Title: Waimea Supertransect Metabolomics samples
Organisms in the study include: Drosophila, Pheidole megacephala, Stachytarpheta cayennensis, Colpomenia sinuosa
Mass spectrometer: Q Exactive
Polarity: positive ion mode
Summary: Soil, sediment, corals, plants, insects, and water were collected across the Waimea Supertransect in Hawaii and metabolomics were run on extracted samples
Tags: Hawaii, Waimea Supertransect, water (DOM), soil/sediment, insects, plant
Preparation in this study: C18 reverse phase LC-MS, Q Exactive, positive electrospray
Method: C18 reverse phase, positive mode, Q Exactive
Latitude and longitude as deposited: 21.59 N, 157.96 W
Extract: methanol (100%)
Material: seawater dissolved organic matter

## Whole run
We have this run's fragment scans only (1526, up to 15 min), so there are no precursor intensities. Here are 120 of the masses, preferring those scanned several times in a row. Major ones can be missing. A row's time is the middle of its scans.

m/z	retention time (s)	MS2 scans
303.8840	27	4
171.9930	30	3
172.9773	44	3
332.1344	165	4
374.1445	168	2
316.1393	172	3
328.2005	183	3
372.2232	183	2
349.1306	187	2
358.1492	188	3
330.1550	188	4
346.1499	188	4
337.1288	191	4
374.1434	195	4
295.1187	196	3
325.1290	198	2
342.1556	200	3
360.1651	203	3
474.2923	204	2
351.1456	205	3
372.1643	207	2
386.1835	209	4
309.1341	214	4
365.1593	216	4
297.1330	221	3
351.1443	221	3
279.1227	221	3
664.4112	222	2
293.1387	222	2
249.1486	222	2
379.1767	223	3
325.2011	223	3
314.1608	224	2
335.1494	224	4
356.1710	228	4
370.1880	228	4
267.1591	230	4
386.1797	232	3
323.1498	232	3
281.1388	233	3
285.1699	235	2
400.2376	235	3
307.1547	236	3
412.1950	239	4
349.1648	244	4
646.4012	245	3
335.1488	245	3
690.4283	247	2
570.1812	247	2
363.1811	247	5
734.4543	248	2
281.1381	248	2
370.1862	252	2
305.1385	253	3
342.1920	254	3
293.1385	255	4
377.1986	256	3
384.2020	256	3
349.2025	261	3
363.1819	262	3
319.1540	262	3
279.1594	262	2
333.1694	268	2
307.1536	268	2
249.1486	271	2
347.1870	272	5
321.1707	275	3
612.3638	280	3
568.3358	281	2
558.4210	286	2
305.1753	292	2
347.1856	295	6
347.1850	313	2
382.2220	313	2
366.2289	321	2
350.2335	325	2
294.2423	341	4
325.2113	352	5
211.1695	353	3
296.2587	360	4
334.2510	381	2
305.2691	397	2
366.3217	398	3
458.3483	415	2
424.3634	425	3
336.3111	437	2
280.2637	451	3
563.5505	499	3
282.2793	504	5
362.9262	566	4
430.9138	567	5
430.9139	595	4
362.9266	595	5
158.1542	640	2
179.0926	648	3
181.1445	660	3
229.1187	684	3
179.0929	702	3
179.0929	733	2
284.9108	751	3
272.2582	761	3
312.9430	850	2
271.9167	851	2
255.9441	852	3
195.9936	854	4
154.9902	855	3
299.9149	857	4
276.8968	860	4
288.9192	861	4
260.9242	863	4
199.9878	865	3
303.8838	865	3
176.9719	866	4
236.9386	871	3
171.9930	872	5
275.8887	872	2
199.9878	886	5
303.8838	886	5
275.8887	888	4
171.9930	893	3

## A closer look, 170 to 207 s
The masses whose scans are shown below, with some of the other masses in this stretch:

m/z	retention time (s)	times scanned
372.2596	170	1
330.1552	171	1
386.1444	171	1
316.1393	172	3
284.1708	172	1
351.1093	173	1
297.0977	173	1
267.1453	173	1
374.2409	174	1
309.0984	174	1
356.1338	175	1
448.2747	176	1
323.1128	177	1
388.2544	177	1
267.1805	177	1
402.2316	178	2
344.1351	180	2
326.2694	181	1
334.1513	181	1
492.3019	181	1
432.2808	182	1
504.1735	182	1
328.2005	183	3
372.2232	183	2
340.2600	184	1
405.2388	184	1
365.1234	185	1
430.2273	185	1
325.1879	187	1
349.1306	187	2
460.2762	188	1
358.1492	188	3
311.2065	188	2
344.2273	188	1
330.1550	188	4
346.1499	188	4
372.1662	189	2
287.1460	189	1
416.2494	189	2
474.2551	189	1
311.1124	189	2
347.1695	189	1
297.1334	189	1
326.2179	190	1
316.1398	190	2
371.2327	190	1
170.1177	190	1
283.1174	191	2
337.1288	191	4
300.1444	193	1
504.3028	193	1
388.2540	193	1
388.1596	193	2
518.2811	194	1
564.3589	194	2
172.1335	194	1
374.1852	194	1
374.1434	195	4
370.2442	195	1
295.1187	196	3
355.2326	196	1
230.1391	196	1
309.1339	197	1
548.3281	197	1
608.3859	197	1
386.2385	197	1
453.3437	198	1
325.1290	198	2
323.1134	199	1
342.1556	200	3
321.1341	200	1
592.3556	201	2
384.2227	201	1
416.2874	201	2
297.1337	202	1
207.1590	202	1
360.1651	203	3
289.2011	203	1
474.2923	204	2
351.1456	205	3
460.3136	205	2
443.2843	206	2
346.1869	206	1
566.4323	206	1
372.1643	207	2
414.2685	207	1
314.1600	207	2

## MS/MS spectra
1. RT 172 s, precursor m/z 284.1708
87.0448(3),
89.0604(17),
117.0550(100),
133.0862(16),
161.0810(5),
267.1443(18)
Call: Tentatively COC(=O)COCCOCCOCCOCCO (C11H22O7, [M+NH4]+).
Candidates for C11H22O7 [M+NH4]+, with the chance of each: COC(=O)COCCOCCOCCOCCO (0.69); none of these (0.31)
Assigned peaks: 89.0604 C4H9O2+; 117.0550 C5H9O3+; 133.0862 C6H13O3+; 267.1443 C11H23O7+ (loss of NH3)

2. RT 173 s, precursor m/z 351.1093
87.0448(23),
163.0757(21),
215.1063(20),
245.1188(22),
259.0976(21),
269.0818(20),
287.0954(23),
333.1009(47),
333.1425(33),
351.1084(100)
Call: Tentative composition C17H19O8+. A better scan would help confirm this.
Assigned peaks: 87.0448 C4H7O2+; 163.0757 C10H11O2+; 245.1188 C15H17O3+; 259.0976 C15H15O4+ (loss of C2H4O4); 269.0818 C16H13O4+; 351.1084 C17H19O8+ (precursor)

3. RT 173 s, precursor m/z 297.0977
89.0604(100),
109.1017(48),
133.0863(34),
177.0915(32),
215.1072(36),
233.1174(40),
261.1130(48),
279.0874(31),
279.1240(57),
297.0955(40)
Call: Tentative composition C14H17O7+.
Assigned peaks: 89.0604 C4H9O2+; 109.1017 C8H13+; 133.0863 C6H13O3+; 177.0915 C11H13O2+; 279.0874 C14H15O6+ (loss of H2O); 297.0955 C14H17O7+ (precursor)

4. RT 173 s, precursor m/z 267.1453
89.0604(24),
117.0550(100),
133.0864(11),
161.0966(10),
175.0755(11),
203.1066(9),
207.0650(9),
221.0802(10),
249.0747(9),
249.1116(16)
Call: Likely formula C11H22O7 ([M+H]+, ion C11H23O7+). Class: Carboxylic acids and derivatives.
Candidates for C11H22O7 [M+H]+, with the chance of each: COC(=O)COCCOCCOCCOCCO (0.06); CC(O)C(=O)OCCOCCOCCOCCO (in silico) (0.04); none of these (0.90)
Assigned peaks: 89.0604 C4H9O2+; 117.0550 C5H9O3+; 133.0864 C6H13O3+

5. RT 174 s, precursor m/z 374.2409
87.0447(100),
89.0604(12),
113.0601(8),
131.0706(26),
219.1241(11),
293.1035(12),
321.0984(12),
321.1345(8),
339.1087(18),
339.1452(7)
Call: Low-mass fragments fit 89.0604 C4H9O2+, 87.0447 C4H7O2+.

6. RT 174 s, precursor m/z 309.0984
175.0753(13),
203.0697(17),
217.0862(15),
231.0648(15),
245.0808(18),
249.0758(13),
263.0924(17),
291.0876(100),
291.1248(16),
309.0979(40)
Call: Tentative composition C15H17O7+.
Assigned peaks: 175.0753 C11H11O2+; 217.0862 C13H13O3+ (loss of C2H4O4); 245.0808 C14H13O4+ (loss of CH2O2 + H2O); 249.0758 C13H13O5+ (loss of C2H4O2); 263.0924 C14H15O5+ (loss of CH2O2); 291.0876 C15H15O6+ (loss of H2O); 309.0979 C15H17O7+ (precursor)

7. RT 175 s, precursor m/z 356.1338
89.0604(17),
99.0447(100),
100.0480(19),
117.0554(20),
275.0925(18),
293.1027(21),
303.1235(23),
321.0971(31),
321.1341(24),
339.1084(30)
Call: Composition C16H22NO8+; not identified further.
Assigned peaks: 89.0604 C4H9O2+; 99.0447 C5H7O2+; 117.0554 C5H9O3+; 275.0925 C15H15O5+; 293.1027 C15H17O6+ (loss of CH5NO2); 321.0971 C16H17O7+ (loss of H2O + NH3); 339.1084 C16H19O8+ (loss of NH3)

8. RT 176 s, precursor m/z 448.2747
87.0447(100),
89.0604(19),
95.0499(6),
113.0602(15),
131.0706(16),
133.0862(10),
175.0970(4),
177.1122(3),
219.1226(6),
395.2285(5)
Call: Tentative composition C18H42NO11+.
Assigned peaks: 87.0447 C4H7O2+; 89.0604 C4H9O2+; 95.0499 C6H7O+; 113.0602 C6H9O2+; 131.0706 C6H11O3+; 133.0862 C6H13O3+; 175.0970 C8H15O4+; 219.1226 C10H19O5+; 395.2285 C18H35O9+ (loss of 2 H2O + NH3)

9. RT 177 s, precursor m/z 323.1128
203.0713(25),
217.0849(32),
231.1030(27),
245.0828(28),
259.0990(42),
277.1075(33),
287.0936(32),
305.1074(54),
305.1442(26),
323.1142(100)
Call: Composition C16H19O7+; not identified further.
Assigned peaks: 203.0713 C12H11O3+; 231.1030 C14H15O3+ (loss of C2H4O4); 245.0828 C14H13O4+ (loss of C2H6O3); 259.0990 C15H15O4+ (loss of CH2O2 + H2O); 277.1075 C15H17O5+ (loss of CH2O2); 287.0936 C16H15O5+ (loss of 2 H2O); 323.1142 C16H19O7+ (precursor)

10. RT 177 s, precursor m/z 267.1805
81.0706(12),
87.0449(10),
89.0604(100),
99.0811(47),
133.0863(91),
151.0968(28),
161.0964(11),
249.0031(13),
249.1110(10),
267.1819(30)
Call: Likely formula C12H26O6 ([M+H]+, ion C12H27O6+).
Assigned peaks: 81.0706 C6H9+; 87.0449 C4H7O2+; 89.0604 C4H9O2+; 99.0811 C6H11O+; 133.0863 C6H13O3+; 151.0968 C6H15O4+; 267.1819 C12H27O6+ (precursor)

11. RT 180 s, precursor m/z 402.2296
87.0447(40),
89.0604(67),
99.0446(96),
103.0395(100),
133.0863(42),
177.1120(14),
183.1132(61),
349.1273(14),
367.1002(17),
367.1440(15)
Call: Low-mass fragments fit 103.0395 C4H7O3+, 99.0446 C5H7O2+, 89.0604 C4H9O2+, 87.0447 C4H7O2+. Commonly read as 89.0604 (polyethylene glycol unit), though other structures fit. Ranked ion formulas (unconfirmed): C20H36NO5S+, score 0.11.

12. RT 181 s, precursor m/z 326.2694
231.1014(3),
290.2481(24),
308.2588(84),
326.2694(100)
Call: Composition C19H36NO3+; not identified further.
Assigned peaks: 290.2481 C19H32NO+ (loss of 2 H2O); 308.2588 C19H34NO2+ (loss of H2O); 326.2694 C19H36NO3+ (precursor)

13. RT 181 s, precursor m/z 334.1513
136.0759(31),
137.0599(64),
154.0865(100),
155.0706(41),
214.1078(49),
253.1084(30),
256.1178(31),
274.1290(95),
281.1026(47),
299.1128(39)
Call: Tentative composition C14H24NO8+. Another ion of the same compound would help confirm this.
Assigned peaks: 136.0759 C8H10NO+; 137.0599 C8H9O2+; 154.0865 C8H12NO2+; 155.0706 C8H11O3+; 214.1078 C10H16NO4+; 253.1084 C13H17O5+; 256.1178 C12H18NO5+ (loss of C2H6O3); 274.1290 C12H20NO6+ (loss of C2H4O2); 281.1026 C14H17O6+ (loss of 2 H2O + NH3); 299.1128 C14H19O7+ (loss of H2O + NH3)

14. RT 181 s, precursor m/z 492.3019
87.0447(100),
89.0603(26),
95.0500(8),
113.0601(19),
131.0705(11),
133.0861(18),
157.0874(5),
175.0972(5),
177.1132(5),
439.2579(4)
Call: [M+NH4]+ of C20H42O12; a weak lead is OCCOCCOCCOCCOCCOOCCOCCOCCOCCOCCO or something close to it. Class: Organooxygen compounds.
Candidates for C20H42O12 [M+NH4]+, with the chance of each: OCCOCCOCCOCCOCCOOCCOCCOCCOCCOCCO (0.20); none of these (0.80)
Assigned peaks: 87.0447 C4H7O2+; 89.0603 C4H9O2+; 95.0500 C6H7O+; 113.0601 C6H9O2+; 131.0705 C6H11O3+; 133.0861 C6H13O3+; 157.0874 C8H13O3+; 175.0972 C8H15O4+; 177.1132 C8H17O4+

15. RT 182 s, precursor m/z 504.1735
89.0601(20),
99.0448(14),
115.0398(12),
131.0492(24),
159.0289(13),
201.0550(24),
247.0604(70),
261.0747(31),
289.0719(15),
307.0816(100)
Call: Low-mass fragments fit 115.0398 C5H7O3+, 99.0448 C5H7O2+, 89.0601 C4H9O2+. Commonly read as 89.0601 (polyethylene glycol unit), though other structures fit.

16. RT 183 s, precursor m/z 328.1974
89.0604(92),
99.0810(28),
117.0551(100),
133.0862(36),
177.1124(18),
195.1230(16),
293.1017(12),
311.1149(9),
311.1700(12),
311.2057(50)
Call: [M+NH4]+ of C13H26O8; a weak lead is COC(=O)COCCOCCOCCOCCOCCO or something close to it.
Candidates for C13H26O8 [M+NH4]+, with the chance of each: COC(=O)COCCOCCOCCOCCOCCO (0.23); none of these (0.77)
Assigned peaks: 89.0604 C4H9O2+; 99.0810 C6H11O+; 117.0551 C5H9O3+; 133.0862 C6H13O3+; 177.1124 C8H17O4+; 195.1230 C8H19O5+; 311.1700 C13H27O8+ (loss of NH3)

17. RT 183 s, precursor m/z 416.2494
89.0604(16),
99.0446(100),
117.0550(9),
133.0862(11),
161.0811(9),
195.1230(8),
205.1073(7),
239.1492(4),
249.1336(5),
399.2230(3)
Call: Likely formula C17H34O10 ([M+NH4]+, ion C17H38NO10+).
Candidates for C17H34O10 [M+NH4]+, with the chance of each: O=C(O)CCOCCOCCOCCOCCOCCOCCOCCO (0.26); O=C(CCOCCOCCOCCOCCOCCOCCO)OCCO (in silico) (0.05); O=C(CCOCCOCCOCCOCCO)OCCOCCOCCO (in silico) (0.03); none of these (0.66)
Assigned peaks: 89.0604 C4H9O2+; 99.0446 C5H7O2+; 117.0550 C5H9O3+; 133.0862 C6H13O3+; 161.0811 C7H13O4+; 195.1230 C8H19O5+; 205.1073 C9H17O5+

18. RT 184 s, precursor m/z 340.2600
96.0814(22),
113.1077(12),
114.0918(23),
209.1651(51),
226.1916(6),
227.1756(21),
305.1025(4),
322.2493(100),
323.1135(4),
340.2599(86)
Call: Tentatively O=C1CCCCCNC(=O)CCCCCNC(=O)CCCCCN1 (C18H33N3O3, [M+H]+). Class: Lactams.
Candidates, with the chance of each: O=C1CCCCCNC(=O)CCCCCNC(=O)CCCCCN1 as [M+H]+ (0.69); 6-[6-(6-aminohexanoylamino)hexanoylamino]hexanoic acid, NCCCCCC(=O)NCCCCCC(=O)NCCCCCC(=O)O as [M+H-H2O]+ (0.03); none of these (0.28)
Assigned peaks: 96.0814 C6H10N+; 113.1077 C6H13N2+; 114.0918 C6H12NO+; 209.1651 C12H21N2O+; 226.1916 C12H24N3O+; 227.1756 C12H23N2O2+; 322.2493 C18H32N3O2+ (loss of H2O); 340.2599 C18H34N3O3+ (precursor)

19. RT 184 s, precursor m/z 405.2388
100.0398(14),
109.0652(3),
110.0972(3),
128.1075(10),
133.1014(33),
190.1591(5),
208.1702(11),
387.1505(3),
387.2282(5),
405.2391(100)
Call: Tentative composition C22H33N2O5+.
Assigned peaks: 100.0398 C4H6NO2+; 109.0652 C7H9O+; 110.0972 C7H12N+; 128.1075 C7H14NO+; 133.1014 C10H13+; 190.1591 C13H20N+; 208.1702 C13H22NO+; 387.2282 C22H31N2O4+ (loss of H2O); 405.2391 C22H33N2O5+ (precursor)

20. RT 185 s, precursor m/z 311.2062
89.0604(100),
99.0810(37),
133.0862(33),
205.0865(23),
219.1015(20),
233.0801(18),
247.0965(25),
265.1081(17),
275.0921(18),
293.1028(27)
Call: Tentative composition C14H31O7+. A better scan would help confirm this.

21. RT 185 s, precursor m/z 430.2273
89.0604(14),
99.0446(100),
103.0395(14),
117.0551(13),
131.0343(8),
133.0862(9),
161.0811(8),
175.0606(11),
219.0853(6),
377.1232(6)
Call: Likely formula C17H32O11 ([M+NH4]+, ion C17H36NO11+).
Assigned peaks: 89.0604 C4H9O2+; 99.0446 C5H7O2+; 103.0395 C4H7O3+; 117.0551 C5H9O3+; 131.0343 C5H7O4+; 133.0862 C6H13O3+; 161.0811 C7H13O4+; 175.0606 C7H11O5+

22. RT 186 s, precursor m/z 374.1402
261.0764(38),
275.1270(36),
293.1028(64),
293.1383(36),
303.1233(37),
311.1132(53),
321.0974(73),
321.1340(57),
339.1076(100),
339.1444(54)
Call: Reads as calcium adduct ion (CaC16H29NO4Cl+).

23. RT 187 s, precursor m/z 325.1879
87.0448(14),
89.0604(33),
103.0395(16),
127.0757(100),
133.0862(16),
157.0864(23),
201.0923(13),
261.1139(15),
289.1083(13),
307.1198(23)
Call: Likely formula C14H28O8 ([M+H]+, ion C14H29O8+). A better scan would help confirm this.
Assigned peaks: 87.0448 C4H7O2+; 89.0604 C4H9O2+; 103.0395 C4H7O3+; 127.0757 C7H11O2+; 133.0862 C6H13O3+; 157.0864 C8H13O3+

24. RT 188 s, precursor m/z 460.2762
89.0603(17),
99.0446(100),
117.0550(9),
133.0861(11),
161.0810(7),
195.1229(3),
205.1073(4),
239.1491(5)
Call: Likely formula C19H38O11 ([M+NH4]+, ion C19H42NO11+).
Candidates for C19H38O11 [M+NH4]+, with the chance of each: O=C(O)CCOCCOCCOCCOCCOCCOCCOCCOCCO (0.20); O=C(CCOCCOCCOCCOCCO)OCCOCCOCCOCCO (in silico) (0.15); none of these (0.65)
Assigned peaks: 89.0603 C4H9O2+; 99.0446 C5H7O2+; 117.0550 C5H9O3+; 133.0861 C6H13O3+; 161.0810 C7H13O4+; 239.1491 C10H23O6+

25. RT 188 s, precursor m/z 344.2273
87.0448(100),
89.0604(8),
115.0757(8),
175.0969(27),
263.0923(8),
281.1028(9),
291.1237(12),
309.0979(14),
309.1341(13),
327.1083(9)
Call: Tentative composition C14H34NO8+. Another ion of the same compound would help confirm this.
Assigned peaks: 87.0448 C4H7O2+; 89.0604 C4H9O2+; 115.0757 C6H11O2+; 175.0969 C8H15O4+

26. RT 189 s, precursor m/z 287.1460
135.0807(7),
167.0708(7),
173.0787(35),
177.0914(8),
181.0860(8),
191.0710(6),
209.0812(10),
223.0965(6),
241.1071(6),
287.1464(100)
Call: No confident match or formula.

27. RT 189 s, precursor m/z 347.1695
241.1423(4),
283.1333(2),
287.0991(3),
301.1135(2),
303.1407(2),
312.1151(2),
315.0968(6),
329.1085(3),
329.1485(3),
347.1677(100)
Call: Appears at about the same time as scan 23, and the two masses fit one molecule, C14H28O8, as [M+H]+ there and [M+Na]+ here. Going by this scan only: Unassigned.

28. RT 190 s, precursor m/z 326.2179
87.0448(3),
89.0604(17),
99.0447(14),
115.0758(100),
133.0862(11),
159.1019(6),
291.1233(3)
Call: Likely formula C14H28O7 ([M+NH4]+, ion C14H32NO7+).
Candidates for C14H28O7 [M+NH4]+, with the chance of each: CC(=O)CCOCCOCCOCCOCCOCCO (0.41); C=COCCOCCOCCOCCOCCOCCO (0.26); CCCC(=O)OCCOCCOCCOCCOCCO (0.03); none of these (0.30)
Assigned peaks: 89.0604 C4H9O2+; 99.0447 C5H7O2+; 115.0758 C6H11O2+; 133.0862 C6H13O3+; 159.1019 C8H15O3+

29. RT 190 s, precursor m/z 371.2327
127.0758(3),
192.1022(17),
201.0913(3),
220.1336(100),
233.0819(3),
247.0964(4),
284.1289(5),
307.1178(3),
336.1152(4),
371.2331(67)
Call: Tentative composition C22H31N2O3+.
Assigned peaks: 192.1022 C11H14NO2+; 220.1336 C13H18NO2+; 284.1289 C17H18NO3+ (loss of C5H13N); 371.2331 C22H31N2O3+ (precursor)

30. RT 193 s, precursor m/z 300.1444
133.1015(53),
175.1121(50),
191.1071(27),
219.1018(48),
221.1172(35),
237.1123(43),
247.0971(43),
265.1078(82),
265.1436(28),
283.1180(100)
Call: Likely formula C14H18O6 ([M+NH4]+, ion C14H22NO6+).
Assigned peaks: 133.1015 C10H13+; 175.1121 C12H15O+; 191.1071 C12H15O2+; 219.1018 C13H15O3+; 221.1172 C13H17O3+ (loss of CH5NO3); 237.1123 C13H17O4+ (loss of CH5NO2); 247.0971 C14H15O4+ (loss of 2 H2O + NH3); 265.1078 C14H17O5+ (loss of H2O + NH3); 283.1180 C14H19O6+ (loss of NH3)

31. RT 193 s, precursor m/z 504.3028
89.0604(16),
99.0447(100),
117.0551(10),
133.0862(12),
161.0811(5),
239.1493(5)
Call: Likely formula C21H42O12 ([M+NH4]+, ion C21H46NO12+). Class: Carboxylic acids and derivatives.
Candidates for C21H42O12 [M+NH4]+, with the chance of each: O=C(O)CCOCCOCCOCCOCCOCCOCCOCCOCCOCCO (0.26); O=C(CCOCCOCCOCCOCCOCCOCCOCCOCCO)OCCO (in silico) (0.07); none of these (0.67)
Assigned peaks: 89.0604 C4H9O2+; 99.0447 C5H7O2+; 117.0551 C5H9O3+; 133.0862 C6H13O3+; 161.0811 C7H13O4+; 239.1493 C10H23O6+

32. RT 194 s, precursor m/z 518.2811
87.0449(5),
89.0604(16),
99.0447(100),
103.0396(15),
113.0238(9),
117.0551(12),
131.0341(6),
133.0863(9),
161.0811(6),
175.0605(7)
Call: Likely formula C21H40O13 ([M+NH4]+, ion C21H44NO13+). Class: Carboxylic acids and derivatives.
Assigned peaks: 87.0449 C4H7O2+; 89.0604 C4H9O2+; 99.0447 C5H7O2+; 103.0396 C4H7O3+; 113.0238 C5H5O3+; 117.0551 C5H9O3+; 131.0341 C5H7O4+; 133.0863 C6H13O3+; 161.0811 C7H13O4+; 175.0605 C7H11O5+

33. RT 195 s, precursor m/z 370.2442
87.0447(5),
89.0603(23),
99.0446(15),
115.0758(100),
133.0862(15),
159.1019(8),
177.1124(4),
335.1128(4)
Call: Likely formula C16H32O8 ([M+NH4]+, ion C16H36NO8+).
Assigned peaks: 87.0447 C4H7O2+; 89.0603 C4H9O2+; 99.0446 C5H7O2+; 115.0758 C6H11O2+; 133.0862 C6H13O3+; 159.1019 C8H15O3+

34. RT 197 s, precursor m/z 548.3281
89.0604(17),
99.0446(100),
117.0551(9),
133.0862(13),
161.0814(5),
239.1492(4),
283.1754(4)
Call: Likely formula C23H46O13 ([M+NH4]+, ion C23H50NO13+).
Candidates for C23H46O13 [M+NH4]+, with the chance of each: O=C(O)CCOCCOCCOCCOCCOCCOCCOCCOCCOCCOCCO (0.13); O=C(CCOCCOCCOCCOCCOCCOCCOCCOCCOCCO)OCCO (in silico) (0.08); none of these (0.79)
Assigned peaks: 89.0604 C4H9O2+; 99.0446 C5H7O2+; 117.0551 C5H9O3+; 133.0862 C6H13O3+; 161.0814 C7H13O4+

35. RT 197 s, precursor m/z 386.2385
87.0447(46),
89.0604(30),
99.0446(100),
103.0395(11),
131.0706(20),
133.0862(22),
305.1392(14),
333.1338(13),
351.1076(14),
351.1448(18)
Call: Likely formula C16H32O9 ([M+NH4]+, ion C16H36NO9+).
Candidates for C16H32O9 [M+NH4]+, with the chance of each: COC(=O)CCOCCOCCOCCOCCOCCOCCO (0.27); none of these (0.73)
Assigned peaks: 87.0447 C4H7O2+; 89.0604 C4H9O2+; 99.0446 C5H7O2+; 103.0395 C4H7O3+; 131.0706 C6H11O3+; 133.0862 C6H13O3+

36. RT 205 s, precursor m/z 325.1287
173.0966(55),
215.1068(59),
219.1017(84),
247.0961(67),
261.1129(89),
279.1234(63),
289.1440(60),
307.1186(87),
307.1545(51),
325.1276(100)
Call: Composition C16H21O7+; not identified further.
Assigned peaks: 173.0966 C12H13O+; 215.1068 C14H15O2+; 219.1017 C13H15O3+; 261.1129 C15H17O4+ (loss of CH2O2 + H2O); 279.1234 C15H19O5+ (loss of CH2O2); 307.1186 C16H19O6+ (loss of H2O); 325.1276 C16H21O7+ (precursor)

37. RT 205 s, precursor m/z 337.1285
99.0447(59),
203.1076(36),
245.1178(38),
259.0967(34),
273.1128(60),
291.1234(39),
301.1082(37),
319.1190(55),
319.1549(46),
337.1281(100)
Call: Composition C17H21O7+; not identified further. A better scan would help confirm this.
Assigned peaks: 99.0447 C5H7O2+; 203.1076 C13H15O2+; 245.1178 C15H17O3+ (loss of C2H4O4); 259.0967 C15H15O4+ (loss of C2H6O3); 273.1128 C16H17O4+ (loss of CH2O2 + H2O); 291.1234 C16H19O5+ (loss of CH2O2); 301.1082 C17H17O5+ (loss of 2 H2O); 319.1190 C17H19O6+ (loss of H2O); 337.1281 C17H21O7+ (precursor)

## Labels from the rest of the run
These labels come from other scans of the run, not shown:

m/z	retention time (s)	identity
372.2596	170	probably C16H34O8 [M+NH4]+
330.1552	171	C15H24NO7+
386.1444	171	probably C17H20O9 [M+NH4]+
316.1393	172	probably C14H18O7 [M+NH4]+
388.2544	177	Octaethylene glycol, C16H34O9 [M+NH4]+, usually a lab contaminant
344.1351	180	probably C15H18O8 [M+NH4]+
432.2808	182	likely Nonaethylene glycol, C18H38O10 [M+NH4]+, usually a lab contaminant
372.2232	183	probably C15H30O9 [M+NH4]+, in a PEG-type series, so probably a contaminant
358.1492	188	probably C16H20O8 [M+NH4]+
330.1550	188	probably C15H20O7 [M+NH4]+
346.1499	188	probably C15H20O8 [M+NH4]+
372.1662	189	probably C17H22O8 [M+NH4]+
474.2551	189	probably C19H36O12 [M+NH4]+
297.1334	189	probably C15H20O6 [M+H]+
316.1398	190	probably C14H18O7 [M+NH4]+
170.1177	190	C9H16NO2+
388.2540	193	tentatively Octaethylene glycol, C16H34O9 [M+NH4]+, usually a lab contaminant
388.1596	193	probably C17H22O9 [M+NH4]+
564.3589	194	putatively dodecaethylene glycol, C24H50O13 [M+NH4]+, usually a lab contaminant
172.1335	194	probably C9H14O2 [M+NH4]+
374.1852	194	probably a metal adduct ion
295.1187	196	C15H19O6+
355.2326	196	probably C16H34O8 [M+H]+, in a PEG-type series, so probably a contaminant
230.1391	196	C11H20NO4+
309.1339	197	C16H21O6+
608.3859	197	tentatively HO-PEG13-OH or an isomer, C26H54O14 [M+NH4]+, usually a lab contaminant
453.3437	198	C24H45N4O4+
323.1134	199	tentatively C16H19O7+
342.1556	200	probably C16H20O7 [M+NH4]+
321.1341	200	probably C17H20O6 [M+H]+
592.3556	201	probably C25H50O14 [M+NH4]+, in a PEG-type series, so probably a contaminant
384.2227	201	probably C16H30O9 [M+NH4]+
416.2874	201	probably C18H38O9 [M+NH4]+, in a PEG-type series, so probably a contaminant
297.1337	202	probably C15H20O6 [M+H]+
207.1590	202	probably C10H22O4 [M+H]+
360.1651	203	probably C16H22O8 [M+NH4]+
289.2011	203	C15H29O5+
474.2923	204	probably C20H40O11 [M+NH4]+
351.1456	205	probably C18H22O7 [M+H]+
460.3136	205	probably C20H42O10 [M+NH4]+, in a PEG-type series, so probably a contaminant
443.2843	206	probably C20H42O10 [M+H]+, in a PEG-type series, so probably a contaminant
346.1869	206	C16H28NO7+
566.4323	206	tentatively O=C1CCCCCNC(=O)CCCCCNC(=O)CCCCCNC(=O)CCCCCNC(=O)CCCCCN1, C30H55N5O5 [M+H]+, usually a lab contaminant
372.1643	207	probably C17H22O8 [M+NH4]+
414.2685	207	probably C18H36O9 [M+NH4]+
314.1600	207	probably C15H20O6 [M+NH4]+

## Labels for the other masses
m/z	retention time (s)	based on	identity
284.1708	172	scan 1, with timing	probably [M+NH4]+ of the molecule that gives 267.1453 (C11H22O7)
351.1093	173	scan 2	tentatively C17H19O8+
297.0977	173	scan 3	tentatively C14H17O7+
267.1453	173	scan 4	probably C11H22O7 [M+H]+
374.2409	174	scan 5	not assigned
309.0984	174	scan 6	tentatively C15H17O7+
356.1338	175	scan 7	C16H22NO8+
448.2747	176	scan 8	tentatively C18H42NO11+
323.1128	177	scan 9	C16H19O7+
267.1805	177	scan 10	probably C12H26O6 [M+H]+, in a PEG-type series, so probably a contaminant
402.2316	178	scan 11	not assigned
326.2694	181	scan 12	C19H36NO3+
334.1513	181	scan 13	tentatively C14H24NO8+
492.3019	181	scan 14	tentatively OCCOCCOCCOCCOCCOOCCOCCOCCOCCOCCO or an isomer, C20H42O12 [M+NH4]+, usually a lab contaminant
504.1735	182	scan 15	not assigned
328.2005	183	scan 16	tentatively COC(=O)COCCOCCOCCOCCOCCO or an isomer, C13H26O8 [M+NH4]+, usually a lab contaminant
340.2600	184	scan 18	tentatively O=C1CCCCCNC(=O)CCCCCNC(=O)CCCCCN1, C18H33N3O3 [M+H]+, usually a lab contaminant
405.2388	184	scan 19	tentatively C22H33N2O5+
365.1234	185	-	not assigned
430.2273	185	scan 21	probably C17H32O11 [M+NH4]+
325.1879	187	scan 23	probably C14H28O8 [M+H]+
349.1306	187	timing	probably [M+K]+ of the molecule that gives 328.2005 (tentatively COC(=O)COCCOCCOCCOCCOCCO or an isomer), usually a lab contaminant
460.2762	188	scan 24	probably C19H38O11 [M+NH4]+, in a PEG-type series, so probably a contaminant
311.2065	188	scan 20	tentatively C14H31O7+, in a PEG-type series, so probably a contaminant
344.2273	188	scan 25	tentatively C14H34NO8+, in a PEG-type series, so probably a contaminant
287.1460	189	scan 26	not assigned
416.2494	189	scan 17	probably C17H34O10 [M+NH4]+, in a PEG-type series, so probably a contaminant
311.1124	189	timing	probably [M+H-H2O]+ of the molecule that gives 346.1499 (C15H20O8)
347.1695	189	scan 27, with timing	probably [M+Na]+ of the molecule that gives 325.1879 (C14H28O8)
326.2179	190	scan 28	probably C14H28O7 [M+NH4]+
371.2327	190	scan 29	tentatively C22H31N2O3+
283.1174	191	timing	probably [M+H]+ of the molecule that gives 300.1444 (C14H18O6)
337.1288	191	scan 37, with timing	probably [M+H-H2O]+ of the molecule that gives 372.1662 (C17H22O8)
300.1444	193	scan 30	probably C14H18O6 [M+NH4]+
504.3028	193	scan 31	probably C21H42O12 [M+NH4]+, in a PEG-type series, so probably a contaminant
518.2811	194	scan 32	probably C21H40O13 [M+NH4]+
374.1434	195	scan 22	probably a calcium adduct ion
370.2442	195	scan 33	probably C16H32O8 [M+NH4]+
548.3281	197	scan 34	probably C23H46O13 [M+NH4]+, in a PEG-type series, so probably a contaminant
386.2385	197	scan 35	probably C16H32O9 [M+NH4]+
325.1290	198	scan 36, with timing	probably [M+H-H2O]+ of the molecule that gives 360.1651 (C16H22O8)

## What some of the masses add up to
- At 173 s, 2 masses probably come from one molecule, C11H22O7: 267.1453 [M+H]+ and 284.1708 [M+NH4]+.
- At 183 s, 2 masses probably come from one molecule, tentatively COC(=O)COCCOCCOCCOCCOCCO or an isomer (C13H26O8), usually a lab contaminant: 328.2005 [M+NH4]+ and 349.1306 [M+K]+.
- At 187 s, 2 masses probably come from one molecule, C14H28O8: 325.1879 [M+H]+ and 347.1695 [M+Na]+.
- At 188 s, 2 masses probably come from one molecule, C15H20O8: 346.1499 [M+NH4]+ and 311.1124 [M+H-H2O]+.
- At 189 s, 2 masses probably come from one molecule, C17H22O8: 372.1662 [M+NH4]+ and 337.1288 [M+H-H2O]+.
- At 193 s, 2 masses probably come from one molecule, C14H18O6: 300.1444 [M+NH4]+ and 283.1174 [M+H]+.
- At 203 s, 2 masses probably come from one molecule, C16H22O8: 360.1651 [M+NH4]+ and 325.1290 [M+H-H2O]+.